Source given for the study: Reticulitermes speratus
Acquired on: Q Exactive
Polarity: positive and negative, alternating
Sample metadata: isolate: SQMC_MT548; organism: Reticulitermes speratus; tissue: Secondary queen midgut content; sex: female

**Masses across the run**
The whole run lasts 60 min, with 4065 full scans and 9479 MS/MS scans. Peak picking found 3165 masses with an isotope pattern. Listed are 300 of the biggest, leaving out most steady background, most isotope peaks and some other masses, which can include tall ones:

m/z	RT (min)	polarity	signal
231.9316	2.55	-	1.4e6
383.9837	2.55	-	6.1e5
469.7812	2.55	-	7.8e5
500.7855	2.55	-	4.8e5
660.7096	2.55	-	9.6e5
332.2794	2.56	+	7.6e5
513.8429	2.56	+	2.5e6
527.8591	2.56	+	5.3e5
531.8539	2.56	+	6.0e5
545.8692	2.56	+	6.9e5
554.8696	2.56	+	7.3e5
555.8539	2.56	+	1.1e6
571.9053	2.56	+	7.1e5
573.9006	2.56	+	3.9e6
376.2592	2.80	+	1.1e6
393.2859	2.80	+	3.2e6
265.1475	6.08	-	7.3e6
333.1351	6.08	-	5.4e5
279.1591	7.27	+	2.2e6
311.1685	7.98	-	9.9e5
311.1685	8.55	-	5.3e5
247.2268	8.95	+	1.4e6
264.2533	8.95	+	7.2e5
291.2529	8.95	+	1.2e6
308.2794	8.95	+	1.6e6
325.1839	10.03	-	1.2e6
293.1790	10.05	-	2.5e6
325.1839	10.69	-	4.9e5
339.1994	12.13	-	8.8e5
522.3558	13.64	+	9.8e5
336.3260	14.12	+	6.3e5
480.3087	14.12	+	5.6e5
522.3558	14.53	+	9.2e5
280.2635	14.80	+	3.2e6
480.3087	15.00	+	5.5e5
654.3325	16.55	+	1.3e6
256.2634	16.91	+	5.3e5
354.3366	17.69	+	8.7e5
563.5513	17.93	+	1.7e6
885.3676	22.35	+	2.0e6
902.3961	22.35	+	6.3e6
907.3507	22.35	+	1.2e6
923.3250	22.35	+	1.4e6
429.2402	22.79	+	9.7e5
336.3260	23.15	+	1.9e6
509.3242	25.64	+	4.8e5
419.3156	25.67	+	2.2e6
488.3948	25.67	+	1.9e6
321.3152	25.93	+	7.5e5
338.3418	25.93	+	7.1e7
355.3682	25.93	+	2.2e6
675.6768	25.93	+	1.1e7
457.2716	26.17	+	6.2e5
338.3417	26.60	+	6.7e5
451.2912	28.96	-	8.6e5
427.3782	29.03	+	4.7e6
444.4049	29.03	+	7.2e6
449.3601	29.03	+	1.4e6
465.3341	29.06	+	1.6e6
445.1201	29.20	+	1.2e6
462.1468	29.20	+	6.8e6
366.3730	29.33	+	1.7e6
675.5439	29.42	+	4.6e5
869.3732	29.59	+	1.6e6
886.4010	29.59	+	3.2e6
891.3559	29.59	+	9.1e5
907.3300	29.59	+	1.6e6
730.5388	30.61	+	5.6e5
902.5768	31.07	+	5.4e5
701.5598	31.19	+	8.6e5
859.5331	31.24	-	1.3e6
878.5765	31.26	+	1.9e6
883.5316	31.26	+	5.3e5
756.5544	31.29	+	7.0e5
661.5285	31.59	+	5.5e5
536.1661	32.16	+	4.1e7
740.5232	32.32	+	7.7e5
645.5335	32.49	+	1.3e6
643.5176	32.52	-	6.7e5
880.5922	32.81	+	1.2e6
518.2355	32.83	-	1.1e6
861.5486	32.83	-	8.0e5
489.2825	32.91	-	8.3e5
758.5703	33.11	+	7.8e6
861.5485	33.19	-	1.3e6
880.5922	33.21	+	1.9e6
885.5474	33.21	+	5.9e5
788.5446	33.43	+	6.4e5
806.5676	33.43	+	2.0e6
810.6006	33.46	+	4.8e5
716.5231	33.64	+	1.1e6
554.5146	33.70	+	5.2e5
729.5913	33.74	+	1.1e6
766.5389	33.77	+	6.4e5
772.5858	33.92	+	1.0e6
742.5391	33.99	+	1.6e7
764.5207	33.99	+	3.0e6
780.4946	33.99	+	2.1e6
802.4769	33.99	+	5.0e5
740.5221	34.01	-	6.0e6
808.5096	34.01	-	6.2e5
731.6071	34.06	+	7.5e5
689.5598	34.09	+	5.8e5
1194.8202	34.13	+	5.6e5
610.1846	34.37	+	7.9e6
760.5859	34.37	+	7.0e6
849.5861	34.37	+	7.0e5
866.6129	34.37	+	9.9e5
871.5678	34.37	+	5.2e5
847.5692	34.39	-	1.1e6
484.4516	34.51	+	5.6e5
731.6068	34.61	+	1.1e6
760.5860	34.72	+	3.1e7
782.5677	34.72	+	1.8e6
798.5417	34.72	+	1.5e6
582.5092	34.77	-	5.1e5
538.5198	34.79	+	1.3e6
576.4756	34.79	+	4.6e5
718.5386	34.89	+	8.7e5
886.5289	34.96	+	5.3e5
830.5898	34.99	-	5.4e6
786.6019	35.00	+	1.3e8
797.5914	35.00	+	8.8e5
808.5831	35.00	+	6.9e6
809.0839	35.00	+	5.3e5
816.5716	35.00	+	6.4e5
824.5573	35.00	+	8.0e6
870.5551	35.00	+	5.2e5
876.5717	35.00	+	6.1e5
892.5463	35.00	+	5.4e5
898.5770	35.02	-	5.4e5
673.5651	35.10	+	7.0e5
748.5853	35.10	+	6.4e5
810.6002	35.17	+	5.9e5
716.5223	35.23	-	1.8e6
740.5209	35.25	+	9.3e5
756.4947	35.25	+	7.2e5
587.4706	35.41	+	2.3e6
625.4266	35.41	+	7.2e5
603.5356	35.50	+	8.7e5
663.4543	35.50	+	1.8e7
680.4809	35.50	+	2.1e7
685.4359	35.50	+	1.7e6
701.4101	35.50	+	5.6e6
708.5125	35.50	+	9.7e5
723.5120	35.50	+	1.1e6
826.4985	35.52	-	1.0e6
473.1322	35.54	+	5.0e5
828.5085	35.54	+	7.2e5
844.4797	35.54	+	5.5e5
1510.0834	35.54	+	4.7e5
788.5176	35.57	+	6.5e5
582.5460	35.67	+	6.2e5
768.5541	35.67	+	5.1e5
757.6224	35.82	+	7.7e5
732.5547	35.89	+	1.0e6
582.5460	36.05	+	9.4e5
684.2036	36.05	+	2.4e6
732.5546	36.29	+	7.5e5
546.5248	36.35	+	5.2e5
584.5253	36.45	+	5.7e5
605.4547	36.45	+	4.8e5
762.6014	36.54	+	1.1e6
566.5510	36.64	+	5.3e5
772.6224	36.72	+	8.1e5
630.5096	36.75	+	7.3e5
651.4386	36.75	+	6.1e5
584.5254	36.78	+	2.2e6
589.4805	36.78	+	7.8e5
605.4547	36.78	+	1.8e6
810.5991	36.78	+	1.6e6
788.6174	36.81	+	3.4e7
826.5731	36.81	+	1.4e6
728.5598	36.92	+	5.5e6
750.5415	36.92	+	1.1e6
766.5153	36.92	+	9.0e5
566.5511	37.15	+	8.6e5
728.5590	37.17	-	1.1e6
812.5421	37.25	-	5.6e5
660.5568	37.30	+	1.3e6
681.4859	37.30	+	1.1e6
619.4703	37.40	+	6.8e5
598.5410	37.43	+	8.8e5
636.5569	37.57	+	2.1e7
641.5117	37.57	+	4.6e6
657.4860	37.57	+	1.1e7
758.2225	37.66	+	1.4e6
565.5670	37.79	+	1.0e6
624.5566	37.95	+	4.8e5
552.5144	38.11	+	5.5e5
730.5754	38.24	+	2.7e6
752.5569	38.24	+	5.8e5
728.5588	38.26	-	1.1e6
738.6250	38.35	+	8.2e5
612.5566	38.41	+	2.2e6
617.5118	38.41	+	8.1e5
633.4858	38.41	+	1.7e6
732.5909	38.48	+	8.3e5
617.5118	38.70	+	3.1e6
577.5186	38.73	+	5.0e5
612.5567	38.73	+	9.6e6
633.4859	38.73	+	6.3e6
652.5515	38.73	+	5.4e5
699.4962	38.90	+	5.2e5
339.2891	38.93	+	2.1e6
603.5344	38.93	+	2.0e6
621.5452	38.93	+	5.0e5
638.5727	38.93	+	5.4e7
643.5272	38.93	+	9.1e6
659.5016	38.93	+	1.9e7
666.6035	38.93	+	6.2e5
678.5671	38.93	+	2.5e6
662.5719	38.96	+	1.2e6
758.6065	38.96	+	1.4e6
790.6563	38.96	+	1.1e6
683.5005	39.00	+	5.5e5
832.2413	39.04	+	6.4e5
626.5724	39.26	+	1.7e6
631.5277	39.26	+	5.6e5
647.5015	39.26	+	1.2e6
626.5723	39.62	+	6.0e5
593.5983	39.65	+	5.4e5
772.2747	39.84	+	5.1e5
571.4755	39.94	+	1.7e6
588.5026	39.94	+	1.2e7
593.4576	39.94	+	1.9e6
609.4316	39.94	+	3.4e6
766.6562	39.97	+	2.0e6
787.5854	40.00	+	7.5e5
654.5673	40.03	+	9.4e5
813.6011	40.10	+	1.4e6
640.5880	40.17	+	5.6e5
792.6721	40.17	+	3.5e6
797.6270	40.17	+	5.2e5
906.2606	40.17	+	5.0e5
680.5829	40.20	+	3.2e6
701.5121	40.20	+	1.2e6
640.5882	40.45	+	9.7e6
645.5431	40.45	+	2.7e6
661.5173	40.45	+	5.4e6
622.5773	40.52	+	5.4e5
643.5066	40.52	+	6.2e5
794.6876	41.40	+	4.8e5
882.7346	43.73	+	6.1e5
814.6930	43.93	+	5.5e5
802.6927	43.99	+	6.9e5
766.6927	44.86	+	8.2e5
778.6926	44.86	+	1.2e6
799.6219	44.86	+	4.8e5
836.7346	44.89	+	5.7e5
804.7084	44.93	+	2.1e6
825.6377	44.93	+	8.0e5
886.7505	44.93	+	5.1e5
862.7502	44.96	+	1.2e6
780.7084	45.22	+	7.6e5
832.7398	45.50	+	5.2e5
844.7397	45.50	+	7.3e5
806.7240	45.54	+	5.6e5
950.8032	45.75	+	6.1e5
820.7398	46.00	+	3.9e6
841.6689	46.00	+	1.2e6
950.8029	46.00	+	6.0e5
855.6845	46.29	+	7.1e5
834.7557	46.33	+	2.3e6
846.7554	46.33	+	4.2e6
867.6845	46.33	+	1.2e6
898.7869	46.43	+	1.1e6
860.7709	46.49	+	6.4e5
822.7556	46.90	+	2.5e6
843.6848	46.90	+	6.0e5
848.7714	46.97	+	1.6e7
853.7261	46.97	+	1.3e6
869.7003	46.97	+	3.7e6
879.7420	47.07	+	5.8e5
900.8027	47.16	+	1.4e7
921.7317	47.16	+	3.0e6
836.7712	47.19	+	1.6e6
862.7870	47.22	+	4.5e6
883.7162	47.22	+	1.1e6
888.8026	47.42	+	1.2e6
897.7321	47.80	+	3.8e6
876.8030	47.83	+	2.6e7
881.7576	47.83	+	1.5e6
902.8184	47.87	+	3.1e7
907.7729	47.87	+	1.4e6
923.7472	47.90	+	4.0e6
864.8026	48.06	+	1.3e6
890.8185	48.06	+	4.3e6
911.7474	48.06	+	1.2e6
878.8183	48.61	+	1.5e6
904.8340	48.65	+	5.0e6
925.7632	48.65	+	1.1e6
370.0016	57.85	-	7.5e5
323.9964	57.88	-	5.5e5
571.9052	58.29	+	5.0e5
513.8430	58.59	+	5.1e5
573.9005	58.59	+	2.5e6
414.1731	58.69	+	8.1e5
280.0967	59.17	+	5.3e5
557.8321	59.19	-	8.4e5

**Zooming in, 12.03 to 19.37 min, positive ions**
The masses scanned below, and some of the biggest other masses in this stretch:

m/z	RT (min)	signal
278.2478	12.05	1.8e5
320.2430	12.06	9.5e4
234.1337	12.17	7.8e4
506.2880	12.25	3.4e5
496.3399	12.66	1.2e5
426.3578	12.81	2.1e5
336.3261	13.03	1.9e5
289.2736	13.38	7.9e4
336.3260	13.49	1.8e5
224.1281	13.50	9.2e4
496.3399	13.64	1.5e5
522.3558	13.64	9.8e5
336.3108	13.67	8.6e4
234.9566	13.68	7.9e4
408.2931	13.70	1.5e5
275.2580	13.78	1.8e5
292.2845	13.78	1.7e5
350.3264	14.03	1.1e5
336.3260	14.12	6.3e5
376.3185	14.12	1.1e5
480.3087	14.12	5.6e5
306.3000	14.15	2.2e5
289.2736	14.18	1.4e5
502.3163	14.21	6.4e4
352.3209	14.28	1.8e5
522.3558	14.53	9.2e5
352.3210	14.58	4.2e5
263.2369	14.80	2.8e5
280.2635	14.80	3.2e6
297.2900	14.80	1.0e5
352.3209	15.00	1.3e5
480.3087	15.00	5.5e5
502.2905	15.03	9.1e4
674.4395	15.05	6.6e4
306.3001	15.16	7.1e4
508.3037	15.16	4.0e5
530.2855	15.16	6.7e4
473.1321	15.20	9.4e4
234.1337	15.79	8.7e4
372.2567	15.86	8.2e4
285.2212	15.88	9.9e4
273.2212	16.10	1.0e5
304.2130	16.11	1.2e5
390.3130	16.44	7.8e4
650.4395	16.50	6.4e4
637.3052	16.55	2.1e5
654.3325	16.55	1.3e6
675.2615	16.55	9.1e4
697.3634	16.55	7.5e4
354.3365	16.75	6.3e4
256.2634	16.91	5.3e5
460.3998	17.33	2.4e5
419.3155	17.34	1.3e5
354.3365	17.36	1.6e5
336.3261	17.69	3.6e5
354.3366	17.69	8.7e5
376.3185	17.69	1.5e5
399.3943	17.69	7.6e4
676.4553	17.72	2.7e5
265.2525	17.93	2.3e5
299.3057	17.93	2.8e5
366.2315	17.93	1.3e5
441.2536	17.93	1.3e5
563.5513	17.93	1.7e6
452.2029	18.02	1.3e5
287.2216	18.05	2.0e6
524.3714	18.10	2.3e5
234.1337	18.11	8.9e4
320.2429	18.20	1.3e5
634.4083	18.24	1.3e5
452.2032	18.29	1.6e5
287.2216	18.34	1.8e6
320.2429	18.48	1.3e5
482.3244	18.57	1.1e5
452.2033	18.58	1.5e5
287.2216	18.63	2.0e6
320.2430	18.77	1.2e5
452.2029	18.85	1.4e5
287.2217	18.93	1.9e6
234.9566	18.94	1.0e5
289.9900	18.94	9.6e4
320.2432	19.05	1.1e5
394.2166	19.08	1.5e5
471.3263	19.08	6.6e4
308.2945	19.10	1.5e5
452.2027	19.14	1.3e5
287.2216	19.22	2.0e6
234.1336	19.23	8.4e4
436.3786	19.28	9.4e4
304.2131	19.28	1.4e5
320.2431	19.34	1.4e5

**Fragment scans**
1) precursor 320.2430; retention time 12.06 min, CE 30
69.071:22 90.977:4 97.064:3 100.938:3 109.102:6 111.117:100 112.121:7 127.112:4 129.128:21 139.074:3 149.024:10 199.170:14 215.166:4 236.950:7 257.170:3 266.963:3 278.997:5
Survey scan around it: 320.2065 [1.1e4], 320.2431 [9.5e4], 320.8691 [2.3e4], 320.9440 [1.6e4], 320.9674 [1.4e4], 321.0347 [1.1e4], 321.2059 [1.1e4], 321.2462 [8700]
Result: Candidate ion formulas, none certain: C16H34NO5+ 0.73. If C16H34NO5+: fragment formulas: 199.170 C12H23O2+, 129.128 C8H17O+, 111.117 C8H15+, 109.102 C8H13+, 69.071 C5H9+.

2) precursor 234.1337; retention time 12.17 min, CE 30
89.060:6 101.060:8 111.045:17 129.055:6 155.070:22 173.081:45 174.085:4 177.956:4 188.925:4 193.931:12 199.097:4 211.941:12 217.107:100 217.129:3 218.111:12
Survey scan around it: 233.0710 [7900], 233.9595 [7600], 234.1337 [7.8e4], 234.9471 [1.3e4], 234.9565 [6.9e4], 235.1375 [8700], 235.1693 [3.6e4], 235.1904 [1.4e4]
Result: [M+NH4]+ of C10H16O5; probably Lactone G (AA-DEG), O=C1CCCCC(=O)OCCOCCO1 or a near isomer.
Candidates for C10H16O5 [M+NH4]+, with the chance of each: Lactone G (AA-DEG), O=C1CCCCC(=O)OCCOCCO1 (0.41) | none of these (0.59)
Annotated peaks: 217.107: C10H17O5+ | 173.081: C8H13O4+ | 155.070: C8H11O3+ | 129.055: C6H9O3+ | 111.045: C6H7O2+ | 101.060: C5H9O2+ | 89.060: C4H9O2+

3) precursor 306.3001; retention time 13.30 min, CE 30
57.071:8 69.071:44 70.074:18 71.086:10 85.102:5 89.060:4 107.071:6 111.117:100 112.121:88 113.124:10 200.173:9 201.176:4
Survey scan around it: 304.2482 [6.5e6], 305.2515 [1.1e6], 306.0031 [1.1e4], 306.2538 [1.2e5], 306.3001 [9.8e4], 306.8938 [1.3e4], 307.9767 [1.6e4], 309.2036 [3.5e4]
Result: Not annotated. The spectrum may be mixed.

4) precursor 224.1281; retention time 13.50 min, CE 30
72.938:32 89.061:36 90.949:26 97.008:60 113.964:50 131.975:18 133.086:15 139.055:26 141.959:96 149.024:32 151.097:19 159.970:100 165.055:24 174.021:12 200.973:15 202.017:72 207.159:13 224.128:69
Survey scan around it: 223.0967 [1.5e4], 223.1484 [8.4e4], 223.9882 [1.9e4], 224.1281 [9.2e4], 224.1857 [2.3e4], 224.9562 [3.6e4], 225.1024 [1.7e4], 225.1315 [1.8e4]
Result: Ion formula probably C12H18NO3+. The call may need more than this one scan. Much of the strong signal is not assigned to this ion.

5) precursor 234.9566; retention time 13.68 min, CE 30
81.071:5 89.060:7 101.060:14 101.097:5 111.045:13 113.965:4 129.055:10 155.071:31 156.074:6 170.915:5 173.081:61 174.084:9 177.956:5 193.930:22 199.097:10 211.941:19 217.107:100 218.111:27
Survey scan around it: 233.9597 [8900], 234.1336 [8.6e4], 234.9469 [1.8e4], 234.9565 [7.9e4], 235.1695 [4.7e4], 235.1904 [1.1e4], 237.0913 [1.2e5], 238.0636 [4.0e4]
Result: No annotation.

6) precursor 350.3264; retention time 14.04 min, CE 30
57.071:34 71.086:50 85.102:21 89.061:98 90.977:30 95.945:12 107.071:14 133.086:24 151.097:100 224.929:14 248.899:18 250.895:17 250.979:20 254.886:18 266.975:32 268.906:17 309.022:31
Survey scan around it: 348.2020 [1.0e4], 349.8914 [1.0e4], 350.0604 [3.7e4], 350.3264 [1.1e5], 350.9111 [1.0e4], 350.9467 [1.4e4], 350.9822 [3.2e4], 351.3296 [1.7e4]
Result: Tentatively 2-[2-(2-tridecoxyethoxy)ethoxy]ethanol, CCCCCCCCCCCCCOCCOCCOCCO or a related isomer (C19H40O4, [M+NH4]+).
Annotated peaks: 151.097: C6H15O4+ | 107.071: C4H11O3+ | 85.102: C6H13+ | 71.086: C5H11+ | 57.071: C4H9+

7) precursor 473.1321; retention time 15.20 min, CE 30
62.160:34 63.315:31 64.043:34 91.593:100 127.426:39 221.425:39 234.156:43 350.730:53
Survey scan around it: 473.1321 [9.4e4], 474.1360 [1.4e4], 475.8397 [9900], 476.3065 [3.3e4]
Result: Ion formula C21H26KN2O8+; adduct and structure open. Another ion of the same compound would help confirm this. Much of the strong signal is not assigned to this ion.

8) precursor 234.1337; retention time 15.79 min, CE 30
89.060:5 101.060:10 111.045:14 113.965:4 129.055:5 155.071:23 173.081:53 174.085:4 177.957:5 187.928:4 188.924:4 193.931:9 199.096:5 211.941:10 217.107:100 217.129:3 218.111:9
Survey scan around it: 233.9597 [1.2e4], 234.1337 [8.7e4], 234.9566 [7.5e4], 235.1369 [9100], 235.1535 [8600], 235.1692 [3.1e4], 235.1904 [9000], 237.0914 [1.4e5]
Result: [M+NH4]+ of C10H16O5; probably Lactone G (AA-DEG), O=C1CCCCC(=O)OCCOCCO1 or a near isomer.
Candidates for C10H16O5 [M+NH4]+, with the chance of each: Lactone G (AA-DEG), O=C1CCCCC(=O)OCCOCCO1 (0.41) | none of these (0.59)
Annotated peaks: 217.107: C10H17O5+ | 199.096: C10H15O4+ | 173.081: C8H13O4+ | 155.071: C8H11O3+ | 129.055: C6H9O3+ | 111.045: C6H7O2+ | 101.060: C5H9O2+ | 89.060: C4H9O2+

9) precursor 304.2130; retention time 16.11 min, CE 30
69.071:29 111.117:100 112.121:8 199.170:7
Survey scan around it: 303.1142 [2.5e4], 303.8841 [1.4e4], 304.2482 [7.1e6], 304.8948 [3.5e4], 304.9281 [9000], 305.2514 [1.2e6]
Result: Not annotated. The spectrum may be mixed.

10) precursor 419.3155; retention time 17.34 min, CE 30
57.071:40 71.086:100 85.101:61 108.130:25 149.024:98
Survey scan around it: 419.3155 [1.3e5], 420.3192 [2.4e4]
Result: Ion C26H43O4+, likely [M+H]+ of C26H42O4; structure open.
Annotated peaks: 149.024: C8H5O3+ | 85.101: C6H13+ | 71.086: C5H11+ | 57.071: C4H9+

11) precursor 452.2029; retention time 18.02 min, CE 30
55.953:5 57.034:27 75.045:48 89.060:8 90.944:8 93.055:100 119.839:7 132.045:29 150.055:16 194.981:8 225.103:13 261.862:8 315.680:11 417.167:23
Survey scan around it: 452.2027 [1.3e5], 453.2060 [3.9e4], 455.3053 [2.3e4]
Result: Ion C21H30N3O8+, likely [M+NH4]+ of C21H26N2O8; structure open.
Candidates for C21H26N2O8 [M+NH4]+, with the chance of each: O=C(Nc1ccc(Cc2ccc(NC(=O)OCC(O)CO)cc2)cc1)OCC(O)CO (in silico) (0.21) | O=C(Nc1ccc(Cc2ccc(NC(=O)OC(CO)CO)cc2)cc1)OC(CO)CO (0.06) | none of these (0.73)
Annotated peaks: 417.167: C21H25N2O7+ | 225.103: C14H13N2O+ | 150.055: C8H8NO2+ | 132.045: C8H6NO+ | 93.055: C3H9O3+ | 89.060: C4H9O2+ | 75.045: C3H7O2+ | 57.034: C3H5O+

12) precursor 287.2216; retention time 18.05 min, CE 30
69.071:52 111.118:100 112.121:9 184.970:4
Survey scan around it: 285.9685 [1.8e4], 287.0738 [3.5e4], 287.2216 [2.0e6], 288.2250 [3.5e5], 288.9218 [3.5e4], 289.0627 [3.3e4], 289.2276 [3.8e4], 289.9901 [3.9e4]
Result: Neutral formula C16H30O4 ([M+H]+); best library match 2,2,4-Trimethyl-1,3-pentadienol diisobutyrate, SMILES CC(C)C(=O)OCC(C)(C)C(OC(=O)C(C)C)C(C)C.
Annotated peaks: 111.118: C8H15+ | 69.071: C5H9+

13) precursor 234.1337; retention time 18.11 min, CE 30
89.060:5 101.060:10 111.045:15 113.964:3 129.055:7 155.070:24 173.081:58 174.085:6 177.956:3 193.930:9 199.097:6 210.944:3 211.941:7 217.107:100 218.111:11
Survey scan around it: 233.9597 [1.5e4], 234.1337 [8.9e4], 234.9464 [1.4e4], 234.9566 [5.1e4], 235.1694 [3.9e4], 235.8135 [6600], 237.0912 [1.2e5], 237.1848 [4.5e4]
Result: Ion formula C10H20NO5+; adduct and structure open.
Annotated peaks: 217.107: C10H17O5+ | 199.097: C10H15O4+ | 173.081: C8H13O4+ | 155.070: C8H11O3+ | 129.055: C6H9O3+ | 111.045: C6H7O2+ | 101.060: C5H9O2+ | 89.060: C4H9O2+

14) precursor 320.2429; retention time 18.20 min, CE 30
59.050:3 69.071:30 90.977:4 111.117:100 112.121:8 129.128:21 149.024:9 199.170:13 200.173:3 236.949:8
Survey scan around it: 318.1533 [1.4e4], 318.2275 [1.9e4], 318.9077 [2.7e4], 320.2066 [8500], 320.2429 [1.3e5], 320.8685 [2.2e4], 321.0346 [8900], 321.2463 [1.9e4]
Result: Ion C16H34NO5+, likely [M+NH4]+ of C16H30O5; structure open.
Annotated peaks: 199.170: C12H23O2+ | 129.128: C8H17O+ | 111.117: C8H15+ | 69.071: C5H9+

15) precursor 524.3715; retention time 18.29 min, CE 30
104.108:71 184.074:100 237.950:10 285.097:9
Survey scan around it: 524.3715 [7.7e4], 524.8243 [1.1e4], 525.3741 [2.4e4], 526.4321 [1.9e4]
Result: Ion formula C26H55NO7P+; adduct and structure open.
Annotated peaks: 184.074: C5H15NO4P+ | 104.108: C5H14NO+

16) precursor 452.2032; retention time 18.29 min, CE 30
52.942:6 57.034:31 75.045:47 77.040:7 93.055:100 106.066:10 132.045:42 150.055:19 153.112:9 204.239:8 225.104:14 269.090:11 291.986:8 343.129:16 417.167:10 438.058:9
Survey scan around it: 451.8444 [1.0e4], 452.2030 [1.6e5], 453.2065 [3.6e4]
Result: Ion C21H30N3O8+, likely [M+NH4]+ of C21H26N2O8; structure open. Likely class: Benzene and substituted derivatives.
Candidates for C21H26N2O8 [M+NH4]+, with the chance of each: O=C(Nc1ccc(Cc2ccc(NC(=O)OCC(O)CO)cc2)cc1)OCC(O)CO (in silico) (0.21) | O=C(Nc1ccc(Cc2ccc(NC(=O)OC(CO)CO)cc2)cc1)OC(CO)CO (0.06) | none of these (0.73)
Annotated peaks: 417.167: C21H25N2O7+ | 269.090: C12H15NO6+• | 150.055: C8H8NO2+ | 132.045: C8H6NO+ | 106.066: C7H8N+ | 93.055: C3H9O3+ | 75.045: C3H7O2+ | 57.034: C3H5O+

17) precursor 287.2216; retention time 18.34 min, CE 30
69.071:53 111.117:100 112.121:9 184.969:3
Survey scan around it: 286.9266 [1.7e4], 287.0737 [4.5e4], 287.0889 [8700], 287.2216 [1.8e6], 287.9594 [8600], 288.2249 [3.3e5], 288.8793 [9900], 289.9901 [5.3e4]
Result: [M+H]+ of 2,2,4-Trimethyl-1,3-pentadienol diisobutyrate (C16H30O4); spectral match. C(=O)(OCC(C)(C)C(OC(=O)C(C)C)C(C)C)C(C)C.
Annotated peaks: 111.117: C8H15+ | 69.071: C5H9+

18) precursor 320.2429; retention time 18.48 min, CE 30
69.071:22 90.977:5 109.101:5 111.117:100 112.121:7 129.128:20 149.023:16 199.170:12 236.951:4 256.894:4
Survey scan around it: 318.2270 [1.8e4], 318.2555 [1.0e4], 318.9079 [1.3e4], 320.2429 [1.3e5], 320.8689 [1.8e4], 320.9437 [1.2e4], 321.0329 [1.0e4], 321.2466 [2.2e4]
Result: Ion C16H34NO5+, likely [M+NH4]+ of C16H30O5; structure open.
Annotated peaks: 199.170: C12H23O2+ | 129.128: C8H17O+ | 111.117: C8H15+ | 109.101: C8H13+ | 69.071: C5H9+

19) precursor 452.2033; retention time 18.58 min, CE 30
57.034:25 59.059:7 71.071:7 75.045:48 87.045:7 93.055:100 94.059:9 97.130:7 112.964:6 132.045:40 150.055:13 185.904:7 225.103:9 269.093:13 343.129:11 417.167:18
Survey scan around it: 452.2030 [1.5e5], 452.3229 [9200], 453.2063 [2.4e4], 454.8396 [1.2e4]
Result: Ion C21H30N3O8+, likely [M+NH4]+ of C21H26N2O8; structure open.
Candidates for C21H26N2O8 [M+NH4]+, with the chance of each: O=C(Nc1ccc(Cc2ccc(NC(=O)OCC(O)CO)cc2)cc1)OCC(O)CO (in silico) (0.21) | O=C(Nc1ccc(Cc2ccc(NC(=O)OC(CO)CO)cc2)cc1)OC(CO)CO (0.06) | none of these (0.73)
Annotated peaks: 417.167: C21H25N2O7+ | 343.129: C18H19N2O5+ | 225.103: C14H13N2O+ | 150.055: C8H8NO2+ | 132.045: C8H6NO+ | 93.055: C3H9O3+ | 87.045: C4H7O2+ | 75.045: C3H7O2+ | 57.034: C3H5O+

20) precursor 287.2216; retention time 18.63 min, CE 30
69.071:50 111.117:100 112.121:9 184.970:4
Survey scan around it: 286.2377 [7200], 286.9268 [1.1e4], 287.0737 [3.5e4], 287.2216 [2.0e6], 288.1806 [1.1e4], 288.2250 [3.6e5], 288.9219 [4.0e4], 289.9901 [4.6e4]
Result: C16H30O4, seen as [M+H]+; assigned to 2,2,4-Trimethyl-1,3-pentadienol diisobutyrate, CC(C)C(=O)OCC(C)(C)C(OC(=O)C(C)C)C(C)C.
Candidates for C16H30O4 [M+H]+, with the chance of each: 2,2,4-Trimethyl-1,3-pentadienol diisobutyrate, CC(C)C(=O)OCC(C)(C)C(OC(=O)C(C)C)C(C)C (0.93) | none of these (0.07)
Annotated peaks: 111.117: C8H15+ | 69.071: C5H9+

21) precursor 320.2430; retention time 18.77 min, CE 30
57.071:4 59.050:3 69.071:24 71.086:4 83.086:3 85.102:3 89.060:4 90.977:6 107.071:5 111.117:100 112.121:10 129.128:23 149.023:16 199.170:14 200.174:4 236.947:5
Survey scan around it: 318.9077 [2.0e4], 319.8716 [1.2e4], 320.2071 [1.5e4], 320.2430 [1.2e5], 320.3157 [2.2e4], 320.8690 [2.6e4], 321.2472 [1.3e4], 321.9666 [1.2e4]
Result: Ion C16H34NO5+, likely [M+NH4]+ of C16H30O5; structure open.
Annotated peaks: 199.170: C12H23O2+ | 129.128: C8H17O+ | 111.117: C8H15+ | 107.071: C4H11O3+ | 89.060: C4H9O2+ | 71.086: C5H11+ | 69.071: C5H9+ | 57.071: C4H9+

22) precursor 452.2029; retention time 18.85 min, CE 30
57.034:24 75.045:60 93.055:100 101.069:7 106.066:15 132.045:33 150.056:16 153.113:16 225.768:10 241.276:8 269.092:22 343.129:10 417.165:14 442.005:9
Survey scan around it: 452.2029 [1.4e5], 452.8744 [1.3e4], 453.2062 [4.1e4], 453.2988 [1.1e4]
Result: Ion C21H30N3O8+, likely [M+NH4]+ of C21H26N2O8; structure open.
Candidates for C21H26N2O8 [M+NH4]+, with the chance of each: O=C(Nc1ccc(Cc2ccc(NC(=O)OCC(O)CO)cc2)cc1)OCC(O)CO (in silico) (0.21) | O=C(Nc1ccc(Cc2ccc(NC(=O)OC(CO)CO)cc2)cc1)OC(CO)CO (0.06) | none of these (0.73)
Annotated peaks: 150.056: C8H8NO2+ | 132.045: C8H6NO+ | 106.066: C7H8N+ | 93.055: C3H9O3+ | 75.045: C3H7O2+ | 57.034: C3H5O+

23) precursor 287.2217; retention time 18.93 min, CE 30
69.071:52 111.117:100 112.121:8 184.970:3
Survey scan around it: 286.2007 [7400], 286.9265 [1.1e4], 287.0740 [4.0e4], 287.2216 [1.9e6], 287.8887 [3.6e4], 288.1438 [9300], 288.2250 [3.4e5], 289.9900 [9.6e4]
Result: Level 2: 2,2,4-Trimethyl-1,3-pentadienol diisobutyrate | C16H30O4 | [M+H]+ | CC(C)C(=O)OCC(C)(C)C(OC(=O)C(C)C)C(C)C.
Annotated peaks: 111.117: C8H15+ | 69.071: C5H9+

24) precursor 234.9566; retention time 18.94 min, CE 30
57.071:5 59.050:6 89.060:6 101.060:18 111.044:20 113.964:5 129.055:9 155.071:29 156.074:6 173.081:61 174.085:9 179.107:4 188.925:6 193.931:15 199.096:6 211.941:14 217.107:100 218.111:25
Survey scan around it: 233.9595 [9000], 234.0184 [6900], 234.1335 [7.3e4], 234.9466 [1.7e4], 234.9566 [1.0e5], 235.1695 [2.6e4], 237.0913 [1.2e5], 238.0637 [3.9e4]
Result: Unassigned.

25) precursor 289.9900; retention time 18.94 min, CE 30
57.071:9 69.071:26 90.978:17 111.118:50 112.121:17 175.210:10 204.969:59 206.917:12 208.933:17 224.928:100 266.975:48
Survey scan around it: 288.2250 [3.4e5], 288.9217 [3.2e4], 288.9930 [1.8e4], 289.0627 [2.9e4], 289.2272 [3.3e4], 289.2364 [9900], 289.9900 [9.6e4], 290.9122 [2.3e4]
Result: Reads as inorganic or metal-containing ion.

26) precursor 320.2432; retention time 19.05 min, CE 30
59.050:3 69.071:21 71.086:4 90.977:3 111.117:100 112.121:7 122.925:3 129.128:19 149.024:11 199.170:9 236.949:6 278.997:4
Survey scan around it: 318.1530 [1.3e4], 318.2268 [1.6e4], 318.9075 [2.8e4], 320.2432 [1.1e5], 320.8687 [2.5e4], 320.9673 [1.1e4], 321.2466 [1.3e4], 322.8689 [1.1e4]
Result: Ion C16H34NO5+, likely [M+NH4]+ of C16H30O5; structure open.
Annotated peaks: 199.170: C12H23O2+ | 129.128: C8H17O+ | 111.117: C8H15+ | 71.086: C5H11+ | 69.071: C5H9+

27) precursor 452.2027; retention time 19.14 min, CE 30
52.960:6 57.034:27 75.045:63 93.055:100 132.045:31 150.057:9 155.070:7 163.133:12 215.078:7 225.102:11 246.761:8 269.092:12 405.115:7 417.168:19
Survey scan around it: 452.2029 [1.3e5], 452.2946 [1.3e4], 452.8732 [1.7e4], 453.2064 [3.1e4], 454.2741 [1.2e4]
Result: Ion C21H30N3O8+, likely [M+NH4]+ of C21H26N2O8; structure open.
Candidates for C21H26N2O8 [M+NH4]+, with the chance of each: O=C(Nc1ccc(Cc2ccc(NC(=O)OCC(O)CO)cc2)cc1)OCC(O)CO (in silico) (0.21) | O=C(Nc1ccc(Cc2ccc(NC(=O)OC(CO)CO)cc2)cc1)OC(CO)CO (0.06) | none of these (0.73)
Annotated peaks: 417.168: C21H25N2O7+ | 225.102: C14H13N2O+ | 215.078: C6H15O8+ | 163.133: C8H19O3+ | 155.070: C8H11O3+ | 132.045: C8H6NO+ | 93.055: C3H9O3+ | 75.045: C3H7O2+ | 57.034: C3H5O+

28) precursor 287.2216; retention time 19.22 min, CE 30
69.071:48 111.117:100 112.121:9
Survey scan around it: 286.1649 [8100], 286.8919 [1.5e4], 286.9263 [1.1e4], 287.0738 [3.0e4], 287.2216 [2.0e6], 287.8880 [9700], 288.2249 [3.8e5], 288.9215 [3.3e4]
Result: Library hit: 2,2,4-Trimethyl-1,3-pentadienol diisobutyrate; C16H30O4; [M+H]+; CC(C)C(=O)OCC(C)(C)C(OC(=O)C(C)C)C(C)C.
Annotated peaks: 111.117: C8H15+ | 69.071: C5H9+

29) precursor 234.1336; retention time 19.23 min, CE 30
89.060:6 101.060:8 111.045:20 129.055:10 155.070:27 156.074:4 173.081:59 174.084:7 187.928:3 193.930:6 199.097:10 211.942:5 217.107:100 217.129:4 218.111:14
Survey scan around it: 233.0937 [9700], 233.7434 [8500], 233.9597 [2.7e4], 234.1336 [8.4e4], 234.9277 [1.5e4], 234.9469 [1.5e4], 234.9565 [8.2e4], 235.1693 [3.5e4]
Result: Ion formula C10H20NO5+; adduct and structure open.
Annotated peaks: 217.107: C10H17O5+ | 199.097: C10H15O4+ | 173.081: C8H13O4+ | 155.070: C8H11O3+ | 129.055: C6H9O3+ | 111.045: C6H7O2+ | 101.060: C5H9O2+ | 89.060: C4H9O2+

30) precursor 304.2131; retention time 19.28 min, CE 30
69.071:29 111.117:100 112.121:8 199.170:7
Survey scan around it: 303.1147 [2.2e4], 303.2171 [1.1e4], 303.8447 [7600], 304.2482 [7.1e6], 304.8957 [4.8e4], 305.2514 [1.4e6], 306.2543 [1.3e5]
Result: Unassigned. The spectrum may be mixed.

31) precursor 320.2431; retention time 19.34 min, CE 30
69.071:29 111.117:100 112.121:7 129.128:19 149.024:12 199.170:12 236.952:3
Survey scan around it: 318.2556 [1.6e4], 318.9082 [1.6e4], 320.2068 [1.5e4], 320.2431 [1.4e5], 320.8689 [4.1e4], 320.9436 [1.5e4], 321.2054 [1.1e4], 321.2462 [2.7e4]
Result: Ion C16H34NO5+, likely [M+NH4]+ of C16H30O5; structure open.
Annotated peaks: 199.170: C12H23O2+ | 129.128: C8H17O+ | 111.117: C8H15+ | 69.071: C5H9+

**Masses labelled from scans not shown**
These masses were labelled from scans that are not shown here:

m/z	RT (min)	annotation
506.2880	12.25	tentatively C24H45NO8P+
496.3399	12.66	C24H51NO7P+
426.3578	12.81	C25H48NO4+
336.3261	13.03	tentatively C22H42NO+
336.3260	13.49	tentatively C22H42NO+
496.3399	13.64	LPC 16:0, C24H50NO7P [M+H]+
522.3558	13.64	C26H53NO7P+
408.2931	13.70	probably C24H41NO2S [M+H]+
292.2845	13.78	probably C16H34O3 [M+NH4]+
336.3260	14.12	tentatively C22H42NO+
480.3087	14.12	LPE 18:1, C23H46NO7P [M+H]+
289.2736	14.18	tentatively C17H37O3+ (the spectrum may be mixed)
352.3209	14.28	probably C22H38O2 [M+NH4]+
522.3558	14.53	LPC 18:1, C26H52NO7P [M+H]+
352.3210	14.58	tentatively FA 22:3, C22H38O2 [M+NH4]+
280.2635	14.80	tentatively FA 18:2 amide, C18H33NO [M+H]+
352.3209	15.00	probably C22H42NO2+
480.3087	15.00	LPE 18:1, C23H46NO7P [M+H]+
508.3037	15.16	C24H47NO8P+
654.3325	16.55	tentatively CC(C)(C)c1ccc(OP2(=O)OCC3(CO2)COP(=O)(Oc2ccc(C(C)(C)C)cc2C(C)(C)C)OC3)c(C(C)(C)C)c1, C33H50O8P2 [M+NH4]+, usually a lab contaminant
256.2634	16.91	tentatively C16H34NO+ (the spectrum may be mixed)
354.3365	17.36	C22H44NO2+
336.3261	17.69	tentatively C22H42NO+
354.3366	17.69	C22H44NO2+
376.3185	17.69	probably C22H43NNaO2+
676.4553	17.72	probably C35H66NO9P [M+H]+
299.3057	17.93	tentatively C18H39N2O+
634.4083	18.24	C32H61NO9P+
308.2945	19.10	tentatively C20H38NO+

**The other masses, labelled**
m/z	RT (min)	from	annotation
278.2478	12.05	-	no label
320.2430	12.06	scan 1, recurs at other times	no label (perhaps background, or a peak's tail)
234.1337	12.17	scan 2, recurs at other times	likely Lactone G (AA-DEG) or an isomer, C10H16O5 [M+NH4]+, usually a lab contaminant (perhaps background, or a peak's tail)
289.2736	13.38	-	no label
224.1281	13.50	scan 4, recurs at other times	tentatively C12H18NO3+ (the spectrum may be mixed) (perhaps background, or a peak's tail)
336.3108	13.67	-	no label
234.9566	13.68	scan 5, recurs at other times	no label (perhaps background, or a peak's tail)
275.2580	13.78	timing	probably [M+H]+ of the molecule that gives 292.2845 (C16H34O3)
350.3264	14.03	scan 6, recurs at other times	tentatively 2-[2-(2-tridecoxyethoxy)ethoxy]ethanol or an isomer, C19H40O4 [M+NH4]+, usually a lab contaminant (perhaps background, or a peak's tail)
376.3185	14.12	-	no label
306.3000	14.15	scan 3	no label
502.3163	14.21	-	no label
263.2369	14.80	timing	probably [M+H-NH3]+ of the molecule that gives 280.2635 (tentatively FA 18:2 amide)
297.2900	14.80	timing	probably [M+NH4]+ of the molecule that gives 280.2635 (tentatively FA 18:2 amide)
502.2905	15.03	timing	probably [M+Na]+ of the molecule that gives 480.3087 (LPE 18:1)
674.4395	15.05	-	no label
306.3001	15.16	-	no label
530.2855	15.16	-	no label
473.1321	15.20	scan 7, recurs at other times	probably C21H26KN2O8+ (the spectrum may be mixed) (perhaps background, or a peak's tail)
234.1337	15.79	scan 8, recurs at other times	likely Lactone G (AA-DEG) or an isomer, C10H16O5 [M+NH4]+, usually a lab contaminant (perhaps background, or a peak's tail)
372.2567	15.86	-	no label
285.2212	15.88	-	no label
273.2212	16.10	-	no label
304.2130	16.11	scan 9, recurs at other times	no label (perhaps background, or a peak's tail)
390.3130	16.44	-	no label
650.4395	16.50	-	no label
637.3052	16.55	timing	probably [M+H]+ of the molecule that gives 654.3325 (C33H50O8P2), usually a lab contaminant
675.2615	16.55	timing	probably [M+K]+ of the molecule that gives 654.3325 (C33H50O8P2), usually a lab contaminant
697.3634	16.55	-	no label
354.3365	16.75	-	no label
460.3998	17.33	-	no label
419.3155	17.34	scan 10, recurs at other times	probably C26H42O4 [M+H]+ (perhaps background, or a peak's tail)
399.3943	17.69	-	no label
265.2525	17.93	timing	probably [M+H-NH3]+ of the molecule that gives 299.3057 (tentatively C18H35NO)
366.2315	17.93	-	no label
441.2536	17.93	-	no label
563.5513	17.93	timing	probably [2M+H]+ of the molecule that gives 299.3057 (tentatively C18H35NO)
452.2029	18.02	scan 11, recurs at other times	probably C21H26N2O8 [M+NH4]+ (perhaps background, or a peak's tail)
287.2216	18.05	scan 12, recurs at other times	putatively 2,2,4-Trimethyl-1,3-pentadienol diisobutyrate, C16H30O4 [M+H]+, usually a lab contaminant (perhaps background, or a peak's tail)
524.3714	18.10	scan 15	C26H55NO7P+
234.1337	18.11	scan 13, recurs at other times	C10H20NO5+ (perhaps background, or a peak's tail)
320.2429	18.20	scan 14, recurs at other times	probably C16H30O5 [M+NH4]+ (perhaps background, or a peak's tail)
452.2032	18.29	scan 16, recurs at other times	probably C21H26N2O8 [M+NH4]+ (perhaps background, or a peak's tail)
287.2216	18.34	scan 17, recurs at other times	putatively 2,2,4-Trimethyl-1,3-pentadienol diisobutyrate, C16H30O4 [M+H]+, usually a lab contaminant (perhaps background, or a peak's tail)
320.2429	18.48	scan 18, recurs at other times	probably C16H30O5 [M+NH4]+ (perhaps background, or a peak's tail)
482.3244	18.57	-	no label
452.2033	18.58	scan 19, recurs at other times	probably C21H26N2O8 [M+NH4]+ (perhaps background, or a peak's tail)
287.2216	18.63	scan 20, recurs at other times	2,2,4-Trimethyl-1,3-pentadienol diisobutyrate, C16H30O4 [M+H]+, usually a lab contaminant (perhaps background, or a peak's tail)
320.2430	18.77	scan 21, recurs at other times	probably C16H30O5 [M+NH4]+ (perhaps background, or a peak's tail)
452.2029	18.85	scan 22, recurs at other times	probably C21H26N2O8 [M+NH4]+ (perhaps background, or a peak's tail)
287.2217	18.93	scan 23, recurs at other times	putatively 2,2,4-Trimethyl-1,3-pentadienol diisobutyrate, C16H30O4 [M+H]+, usually a lab contaminant (perhaps background, or a peak's tail)
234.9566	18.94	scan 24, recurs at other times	no label (perhaps background, or a peak's tail)
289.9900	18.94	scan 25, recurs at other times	probably an inorganic or metal-containing ion (perhaps background, or a peak's tail)
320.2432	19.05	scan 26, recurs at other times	probably C16H30O5 [M+NH4]+ (perhaps background, or a peak's tail)
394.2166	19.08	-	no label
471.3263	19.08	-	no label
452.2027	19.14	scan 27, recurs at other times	probably C21H26N2O8 [M+NH4]+ (perhaps background, or a peak's tail)
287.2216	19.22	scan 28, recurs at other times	putatively 2,2,4-Trimethyl-1,3-pentadienol diisobutyrate, C16H30O4 [M+H]+, usually a lab contaminant (perhaps background, or a peak's tail)
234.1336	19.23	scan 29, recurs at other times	C10H20NO5+ (perhaps background, or a peak's tail)
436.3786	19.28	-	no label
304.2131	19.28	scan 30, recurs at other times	no label (perhaps background, or a peak's tail)
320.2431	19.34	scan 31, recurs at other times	probably C16H30O5 [M+NH4]+ (perhaps background, or a peak's tail)

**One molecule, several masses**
- At 13.78 min, 2 masses probably come from one molecule, C16H34O3: 292.2845 [M+NH4]+ and 275.2580 [M+H]+.
- At 14.80 min, 3 masses probably come from one molecule, tentatively FA 18:2 amide (C18H33NO): 280.2635 [M+H]+, 297.2900 [M+NH4]+ and 263.2369 [M+H-NH3]+.
- At 15.00 min, 2 masses probably come from one molecule, LPE 18:1 (C23H46NO7P): 480.3087 [M+H]+ and 502.2905 [M+Na]+.
- At 16.55 min, 3 masses probably come from one molecule, tentatively CC(C)(C)c1ccc(OP2(=O)OCC3(CO2)COP(=O)(Oc2ccc(C(C)(C)C)cc2C(C)(C)C)OC3)c(C(C)(C)C)c1 (C33H50O8P2), usually a lab contaminant: 654.3325 [M+NH4]+, 637.3052 [M+H]+ and 675.2615 [M+K]+.
- At 17.93 min, 3 masses probably come from one molecule, C18H35NO: 299.3057 [M+NH4]+, 563.5513 [2M+H]+ and 265.2525 [M+H-NH3]+.